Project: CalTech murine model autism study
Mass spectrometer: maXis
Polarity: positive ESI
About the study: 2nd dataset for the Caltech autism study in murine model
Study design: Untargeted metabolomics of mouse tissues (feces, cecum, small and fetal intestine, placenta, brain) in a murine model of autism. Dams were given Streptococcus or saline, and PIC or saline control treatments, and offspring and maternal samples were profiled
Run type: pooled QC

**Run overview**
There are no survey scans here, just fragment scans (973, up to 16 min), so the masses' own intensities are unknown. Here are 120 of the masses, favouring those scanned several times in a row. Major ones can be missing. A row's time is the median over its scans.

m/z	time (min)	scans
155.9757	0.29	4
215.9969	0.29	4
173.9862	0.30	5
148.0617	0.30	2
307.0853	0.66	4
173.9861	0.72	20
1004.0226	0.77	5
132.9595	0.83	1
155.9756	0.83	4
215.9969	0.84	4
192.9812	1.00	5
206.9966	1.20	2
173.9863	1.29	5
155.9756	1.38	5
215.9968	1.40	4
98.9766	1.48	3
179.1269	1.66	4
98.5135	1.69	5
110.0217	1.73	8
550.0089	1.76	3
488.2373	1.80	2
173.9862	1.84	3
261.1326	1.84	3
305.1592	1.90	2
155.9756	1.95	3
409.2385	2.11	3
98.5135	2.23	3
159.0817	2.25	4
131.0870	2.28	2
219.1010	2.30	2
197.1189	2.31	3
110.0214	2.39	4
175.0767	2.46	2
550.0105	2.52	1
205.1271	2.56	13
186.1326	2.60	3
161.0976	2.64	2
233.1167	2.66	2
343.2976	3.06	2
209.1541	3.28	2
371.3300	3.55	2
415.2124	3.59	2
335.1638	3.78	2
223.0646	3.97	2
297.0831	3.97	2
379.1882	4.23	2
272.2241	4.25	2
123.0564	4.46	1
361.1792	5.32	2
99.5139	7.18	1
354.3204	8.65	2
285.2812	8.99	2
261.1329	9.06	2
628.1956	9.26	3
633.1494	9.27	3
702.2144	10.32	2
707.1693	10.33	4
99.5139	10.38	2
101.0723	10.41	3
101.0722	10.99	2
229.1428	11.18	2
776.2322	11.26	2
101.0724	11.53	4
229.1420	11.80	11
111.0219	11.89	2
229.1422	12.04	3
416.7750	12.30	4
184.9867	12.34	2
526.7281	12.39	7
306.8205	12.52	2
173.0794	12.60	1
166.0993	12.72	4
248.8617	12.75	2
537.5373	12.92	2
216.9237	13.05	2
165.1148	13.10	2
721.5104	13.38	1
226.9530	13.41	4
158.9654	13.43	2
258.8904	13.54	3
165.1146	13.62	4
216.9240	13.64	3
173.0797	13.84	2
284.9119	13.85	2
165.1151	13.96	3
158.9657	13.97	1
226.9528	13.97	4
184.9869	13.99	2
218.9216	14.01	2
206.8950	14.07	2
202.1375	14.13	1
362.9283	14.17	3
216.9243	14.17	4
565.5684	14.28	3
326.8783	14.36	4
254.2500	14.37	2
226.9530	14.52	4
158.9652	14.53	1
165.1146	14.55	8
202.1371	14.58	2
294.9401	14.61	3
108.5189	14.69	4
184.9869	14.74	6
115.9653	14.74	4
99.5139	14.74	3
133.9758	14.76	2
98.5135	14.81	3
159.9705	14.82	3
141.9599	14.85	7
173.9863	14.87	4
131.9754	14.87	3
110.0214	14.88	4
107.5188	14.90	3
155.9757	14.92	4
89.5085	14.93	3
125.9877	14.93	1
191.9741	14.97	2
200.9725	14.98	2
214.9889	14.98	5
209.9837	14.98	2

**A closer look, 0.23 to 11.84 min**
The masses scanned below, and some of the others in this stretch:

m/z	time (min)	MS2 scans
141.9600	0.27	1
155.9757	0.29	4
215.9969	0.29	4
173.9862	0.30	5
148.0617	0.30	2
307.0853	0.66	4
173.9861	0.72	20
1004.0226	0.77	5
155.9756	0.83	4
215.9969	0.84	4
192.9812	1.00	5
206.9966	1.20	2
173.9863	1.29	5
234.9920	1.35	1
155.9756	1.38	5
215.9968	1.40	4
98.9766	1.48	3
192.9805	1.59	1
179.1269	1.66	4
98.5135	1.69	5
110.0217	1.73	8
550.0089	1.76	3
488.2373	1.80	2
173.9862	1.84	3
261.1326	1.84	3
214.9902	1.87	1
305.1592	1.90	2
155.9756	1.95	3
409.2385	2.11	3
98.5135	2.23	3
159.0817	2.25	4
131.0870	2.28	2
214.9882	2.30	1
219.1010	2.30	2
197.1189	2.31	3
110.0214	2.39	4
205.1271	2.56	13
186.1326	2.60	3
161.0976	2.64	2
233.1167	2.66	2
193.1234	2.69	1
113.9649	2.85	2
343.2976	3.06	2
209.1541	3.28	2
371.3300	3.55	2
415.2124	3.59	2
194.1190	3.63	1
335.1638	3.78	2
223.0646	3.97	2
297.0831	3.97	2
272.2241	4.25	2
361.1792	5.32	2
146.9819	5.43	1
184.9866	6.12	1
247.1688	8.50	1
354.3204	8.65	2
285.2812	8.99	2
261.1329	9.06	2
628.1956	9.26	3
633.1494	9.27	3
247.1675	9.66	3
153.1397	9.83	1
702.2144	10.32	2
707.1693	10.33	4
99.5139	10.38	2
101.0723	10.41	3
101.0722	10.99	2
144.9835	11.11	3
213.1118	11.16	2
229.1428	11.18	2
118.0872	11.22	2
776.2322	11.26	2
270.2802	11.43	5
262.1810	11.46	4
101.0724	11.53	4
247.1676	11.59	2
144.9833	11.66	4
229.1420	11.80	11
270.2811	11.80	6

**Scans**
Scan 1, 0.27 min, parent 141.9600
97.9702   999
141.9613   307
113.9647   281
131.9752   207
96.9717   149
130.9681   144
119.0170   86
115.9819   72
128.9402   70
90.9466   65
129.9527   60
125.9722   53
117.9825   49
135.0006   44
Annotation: Reads as inorganic or metal-containing ion. Confidence 0.80.

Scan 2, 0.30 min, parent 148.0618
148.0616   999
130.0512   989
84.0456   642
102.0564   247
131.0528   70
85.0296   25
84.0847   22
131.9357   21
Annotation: Losses from the precursor: H2O to 130.0512, CH2O2 to 102.0564, CH2O2 + H2O to 84.0456.

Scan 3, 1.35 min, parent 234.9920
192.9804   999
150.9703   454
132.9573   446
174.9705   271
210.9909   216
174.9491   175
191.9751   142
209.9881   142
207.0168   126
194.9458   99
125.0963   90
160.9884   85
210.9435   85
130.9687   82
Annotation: Best ion formula, uncertain: C9H9Cl2O3+. Confidence 0.60.
Peak assignments:
  150.9703 C5H5Cl2O+
  174.9705 C7H5Cl2O+
  192.9804 C7H7Cl2O2+

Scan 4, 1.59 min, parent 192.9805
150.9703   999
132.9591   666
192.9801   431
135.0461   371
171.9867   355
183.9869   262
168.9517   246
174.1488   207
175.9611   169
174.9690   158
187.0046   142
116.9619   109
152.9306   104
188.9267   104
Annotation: Losses from the precursor: H2O to 174.9690, C2H2O to 150.9703, C2H4O2 to 132.9591.

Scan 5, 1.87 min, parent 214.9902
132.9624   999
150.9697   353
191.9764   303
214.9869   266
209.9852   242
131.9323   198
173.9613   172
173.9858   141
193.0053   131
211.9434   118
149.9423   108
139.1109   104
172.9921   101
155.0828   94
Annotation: Best ion formula, uncertain: C5H4ClN6S+. Much of the strong signal is not assigned to this ion.

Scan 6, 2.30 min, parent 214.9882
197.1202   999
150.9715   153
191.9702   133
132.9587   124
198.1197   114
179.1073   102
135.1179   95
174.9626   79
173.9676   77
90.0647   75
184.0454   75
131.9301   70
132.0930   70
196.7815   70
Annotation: Reads as inorganic or metal-containing ion. This scan alone may not settle the call. Confidence 0.73.

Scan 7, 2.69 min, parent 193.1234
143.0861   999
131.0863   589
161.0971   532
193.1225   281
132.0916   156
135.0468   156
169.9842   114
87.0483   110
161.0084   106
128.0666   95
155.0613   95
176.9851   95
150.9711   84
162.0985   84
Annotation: Ion formula C12H17O2+; adduct and structure open. This scan alone may not settle the call. Confidence 0.98.
Peak assignments:
  131.0863 C10H11+
  143.0861 C11H11+
  161.0971 C11H13O+
  193.1225 C12H17O2+ precursor

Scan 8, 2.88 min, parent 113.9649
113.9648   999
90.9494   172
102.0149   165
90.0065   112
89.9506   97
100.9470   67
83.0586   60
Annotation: Reads as iron adduct ion (FeC2H4NO+). This scan alone may not settle the call. Confidence 0.91.

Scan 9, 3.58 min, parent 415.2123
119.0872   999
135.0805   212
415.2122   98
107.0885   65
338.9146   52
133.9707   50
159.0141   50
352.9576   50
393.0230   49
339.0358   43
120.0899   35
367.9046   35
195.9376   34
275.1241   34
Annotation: Likely formula C24H30O6 ([M+H]+, ion C24H31O6+). Much of the strong signal is not assigned to this ion.

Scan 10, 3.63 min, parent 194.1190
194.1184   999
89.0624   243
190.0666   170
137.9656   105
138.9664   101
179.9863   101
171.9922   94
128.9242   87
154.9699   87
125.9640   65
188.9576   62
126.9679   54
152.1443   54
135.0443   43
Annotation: Best ion formula, uncertain: C11H16NO2+. This scan alone may not settle the call.

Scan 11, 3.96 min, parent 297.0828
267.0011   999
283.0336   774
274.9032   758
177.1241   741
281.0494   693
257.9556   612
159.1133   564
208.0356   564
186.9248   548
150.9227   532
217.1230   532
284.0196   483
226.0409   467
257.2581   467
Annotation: Not annotated.

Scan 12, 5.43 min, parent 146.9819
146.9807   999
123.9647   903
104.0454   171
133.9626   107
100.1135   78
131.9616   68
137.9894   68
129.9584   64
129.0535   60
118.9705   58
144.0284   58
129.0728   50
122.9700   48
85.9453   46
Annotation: Reads as inorganic or metal-containing ion. Confidence 0.80.

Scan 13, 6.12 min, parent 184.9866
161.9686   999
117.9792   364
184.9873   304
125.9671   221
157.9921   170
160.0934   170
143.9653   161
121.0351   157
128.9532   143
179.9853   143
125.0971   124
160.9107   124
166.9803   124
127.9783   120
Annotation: No confident match or formula.

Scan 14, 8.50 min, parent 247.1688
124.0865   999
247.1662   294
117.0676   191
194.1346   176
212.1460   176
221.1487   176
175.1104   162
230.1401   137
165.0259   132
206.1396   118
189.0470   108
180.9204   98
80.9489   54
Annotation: Best ion formula, uncertain: C16H23O2+. This scan alone may not settle the call. Much of the strong signal is not assigned to this ion.

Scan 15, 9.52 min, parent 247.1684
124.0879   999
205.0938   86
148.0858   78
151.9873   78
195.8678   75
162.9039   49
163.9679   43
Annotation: Best ion formula, uncertain: C12H19N6+. This scan alone may not settle the call. Confidence 0.69.
Peak assignments:
  124.0879 C6H10N3+
  148.0858 C8H10N3+

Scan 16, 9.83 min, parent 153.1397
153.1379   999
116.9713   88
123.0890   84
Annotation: Best ion formula, uncertain: C9H17N2+. This scan alone may not settle the call.

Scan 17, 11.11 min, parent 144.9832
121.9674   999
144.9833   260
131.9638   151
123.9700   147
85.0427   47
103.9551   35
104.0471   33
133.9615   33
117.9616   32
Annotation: Best ion formula, uncertain: C5H2N2NaS+. This scan alone may not settle the call. Much of the strong signal is not assigned to this ion.

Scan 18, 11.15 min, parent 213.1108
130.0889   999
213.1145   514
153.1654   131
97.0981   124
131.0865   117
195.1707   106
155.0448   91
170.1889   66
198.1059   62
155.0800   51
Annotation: Unknown.

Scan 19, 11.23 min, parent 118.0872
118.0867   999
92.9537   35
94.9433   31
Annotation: Best ion formula, uncertain: C5H12NO2+. This scan alone may not settle the call.

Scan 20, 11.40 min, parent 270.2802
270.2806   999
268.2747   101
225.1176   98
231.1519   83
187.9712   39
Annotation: Best ion formula, uncertain: C17H36NO+. This scan alone may not settle the call.

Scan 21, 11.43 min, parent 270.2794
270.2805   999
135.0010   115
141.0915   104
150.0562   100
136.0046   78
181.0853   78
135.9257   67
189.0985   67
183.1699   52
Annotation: Best ion formula, uncertain: C17H36NO+. This scan alone may not settle the call.

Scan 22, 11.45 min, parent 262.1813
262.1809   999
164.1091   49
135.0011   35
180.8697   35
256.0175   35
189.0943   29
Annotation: Best ion formula, uncertain: C16H24NO2+. This scan alone may not settle the call.

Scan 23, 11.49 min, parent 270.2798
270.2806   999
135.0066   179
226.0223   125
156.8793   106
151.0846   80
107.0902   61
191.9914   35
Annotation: Best ion formula, uncertain: C17H36NO+. This scan alone may not settle the call.

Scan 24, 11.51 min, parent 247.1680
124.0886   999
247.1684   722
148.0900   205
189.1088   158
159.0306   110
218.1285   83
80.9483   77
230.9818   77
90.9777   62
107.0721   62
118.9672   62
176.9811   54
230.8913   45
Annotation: Best ion formula, uncertain: C16H23O2+. Confidence 0.61.

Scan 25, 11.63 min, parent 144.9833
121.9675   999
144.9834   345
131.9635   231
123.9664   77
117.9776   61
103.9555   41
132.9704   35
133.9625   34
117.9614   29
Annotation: Best ion formula, uncertain: C5H2N2NaS+. This scan alone may not settle the call. Much of the strong signal is not assigned to this ion.

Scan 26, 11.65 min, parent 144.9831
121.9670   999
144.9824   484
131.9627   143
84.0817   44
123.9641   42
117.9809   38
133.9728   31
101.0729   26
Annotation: Best ion formula, uncertain: C5H2N2NaS+. This scan alone may not settle the call. Much of the strong signal is not assigned to this ion.

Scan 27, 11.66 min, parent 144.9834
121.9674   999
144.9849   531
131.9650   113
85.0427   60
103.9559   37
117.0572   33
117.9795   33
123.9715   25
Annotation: Reads as chromium adduct ion (CrC2H7NO3+). Confidence 0.86.

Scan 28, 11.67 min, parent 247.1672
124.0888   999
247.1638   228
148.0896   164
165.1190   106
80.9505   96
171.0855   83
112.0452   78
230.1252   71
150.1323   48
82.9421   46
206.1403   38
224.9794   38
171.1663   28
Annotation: Best ion formula, uncertain: C12H19N6+. This scan alone may not settle the call. Much of the strong signal is not assigned to this ion.

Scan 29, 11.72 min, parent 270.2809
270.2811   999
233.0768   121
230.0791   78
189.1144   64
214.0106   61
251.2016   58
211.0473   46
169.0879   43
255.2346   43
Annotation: Best ion formula, uncertain: C17H36NO+. This scan alone may not settle the call.

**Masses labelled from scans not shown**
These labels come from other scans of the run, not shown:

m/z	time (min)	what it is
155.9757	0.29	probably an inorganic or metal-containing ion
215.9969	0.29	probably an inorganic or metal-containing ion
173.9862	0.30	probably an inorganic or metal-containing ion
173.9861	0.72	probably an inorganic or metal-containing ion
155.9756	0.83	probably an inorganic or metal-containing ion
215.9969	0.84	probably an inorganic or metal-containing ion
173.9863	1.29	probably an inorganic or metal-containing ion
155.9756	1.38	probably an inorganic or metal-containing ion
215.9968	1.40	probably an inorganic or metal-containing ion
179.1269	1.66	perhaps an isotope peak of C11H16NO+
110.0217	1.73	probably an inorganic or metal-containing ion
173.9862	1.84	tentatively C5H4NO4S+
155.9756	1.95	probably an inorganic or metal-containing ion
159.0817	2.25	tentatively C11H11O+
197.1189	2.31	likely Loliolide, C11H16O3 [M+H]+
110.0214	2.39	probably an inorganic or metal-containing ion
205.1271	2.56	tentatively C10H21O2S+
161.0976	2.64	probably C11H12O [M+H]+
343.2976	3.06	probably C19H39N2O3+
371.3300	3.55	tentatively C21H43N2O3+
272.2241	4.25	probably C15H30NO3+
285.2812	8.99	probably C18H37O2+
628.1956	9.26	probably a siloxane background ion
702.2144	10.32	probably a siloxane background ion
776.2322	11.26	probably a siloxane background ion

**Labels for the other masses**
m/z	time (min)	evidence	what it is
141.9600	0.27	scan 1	probably an inorganic or metal-containing ion
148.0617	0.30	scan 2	not assigned
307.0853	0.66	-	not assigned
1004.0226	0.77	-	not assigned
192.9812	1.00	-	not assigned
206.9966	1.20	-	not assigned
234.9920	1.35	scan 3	tentatively C9H9Cl2O3+
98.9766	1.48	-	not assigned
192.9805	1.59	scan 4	not assigned
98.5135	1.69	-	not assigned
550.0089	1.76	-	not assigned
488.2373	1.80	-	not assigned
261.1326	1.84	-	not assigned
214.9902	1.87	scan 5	tentatively C5H4ClN6S+ (the spectrum may be mixed)
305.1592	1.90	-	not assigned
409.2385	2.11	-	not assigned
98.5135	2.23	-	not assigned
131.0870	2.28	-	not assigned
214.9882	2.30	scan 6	probably an inorganic or metal-containing ion
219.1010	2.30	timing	probably [M+Na]+ of the molecule that gives 197.1189 (likely Loliolide)
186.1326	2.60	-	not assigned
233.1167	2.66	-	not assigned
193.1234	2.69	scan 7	probably C12H17O2+
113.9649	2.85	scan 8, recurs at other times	probably an iron adduct ion (perhaps background, or a peak's tail)
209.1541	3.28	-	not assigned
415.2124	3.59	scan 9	probably C24H30O6 [M+H]+ (the spectrum may be mixed)
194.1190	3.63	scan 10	tentatively C11H16NO2+
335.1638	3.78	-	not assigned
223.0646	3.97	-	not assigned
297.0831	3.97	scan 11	not assigned
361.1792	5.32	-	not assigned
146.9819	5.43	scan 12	probably an inorganic or metal-containing ion
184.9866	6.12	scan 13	not assigned
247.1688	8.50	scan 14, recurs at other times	tentatively C16H23O2+ (the spectrum may be mixed) (perhaps background, or a peak's tail)
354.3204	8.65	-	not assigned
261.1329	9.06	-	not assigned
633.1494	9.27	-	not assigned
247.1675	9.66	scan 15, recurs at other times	tentatively C12H19N6+ (perhaps background, or a peak's tail)
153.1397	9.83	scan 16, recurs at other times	tentatively C9H17N2+ (perhaps background, or a peak's tail)
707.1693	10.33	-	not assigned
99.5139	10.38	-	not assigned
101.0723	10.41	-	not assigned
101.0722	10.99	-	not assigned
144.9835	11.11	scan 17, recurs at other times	tentatively C5H2N2NaS+ (the spectrum may be mixed) (perhaps background, or a peak's tail)
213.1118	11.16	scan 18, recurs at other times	not assigned (perhaps background, or a peak's tail)
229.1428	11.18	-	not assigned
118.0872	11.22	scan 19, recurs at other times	tentatively C5H12NO2+ (perhaps background, or a peak's tail)
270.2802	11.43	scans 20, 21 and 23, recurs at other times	tentatively C17H36NO+ (perhaps background, or a peak's tail)
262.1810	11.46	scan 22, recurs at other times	tentatively C16H24NO2+ (perhaps background, or a peak's tail)
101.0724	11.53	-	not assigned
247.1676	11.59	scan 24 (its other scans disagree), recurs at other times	tentatively C16H23O2+ (perhaps background, or a peak's tail)
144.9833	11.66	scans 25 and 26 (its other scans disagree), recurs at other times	tentatively C5H2N2NaS+ (the spectrum may be mixed) (perhaps background, or a peak's tail)
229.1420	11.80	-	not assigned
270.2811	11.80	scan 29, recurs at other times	tentatively C17H36NO+ (perhaps background, or a peak's tail)

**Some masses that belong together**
- At 2.31 min, 2 masses probably come from one molecule, likely Loliolide (C11H16O3): 197.1189 [M+H]+ and 219.1010 [M+Na]+.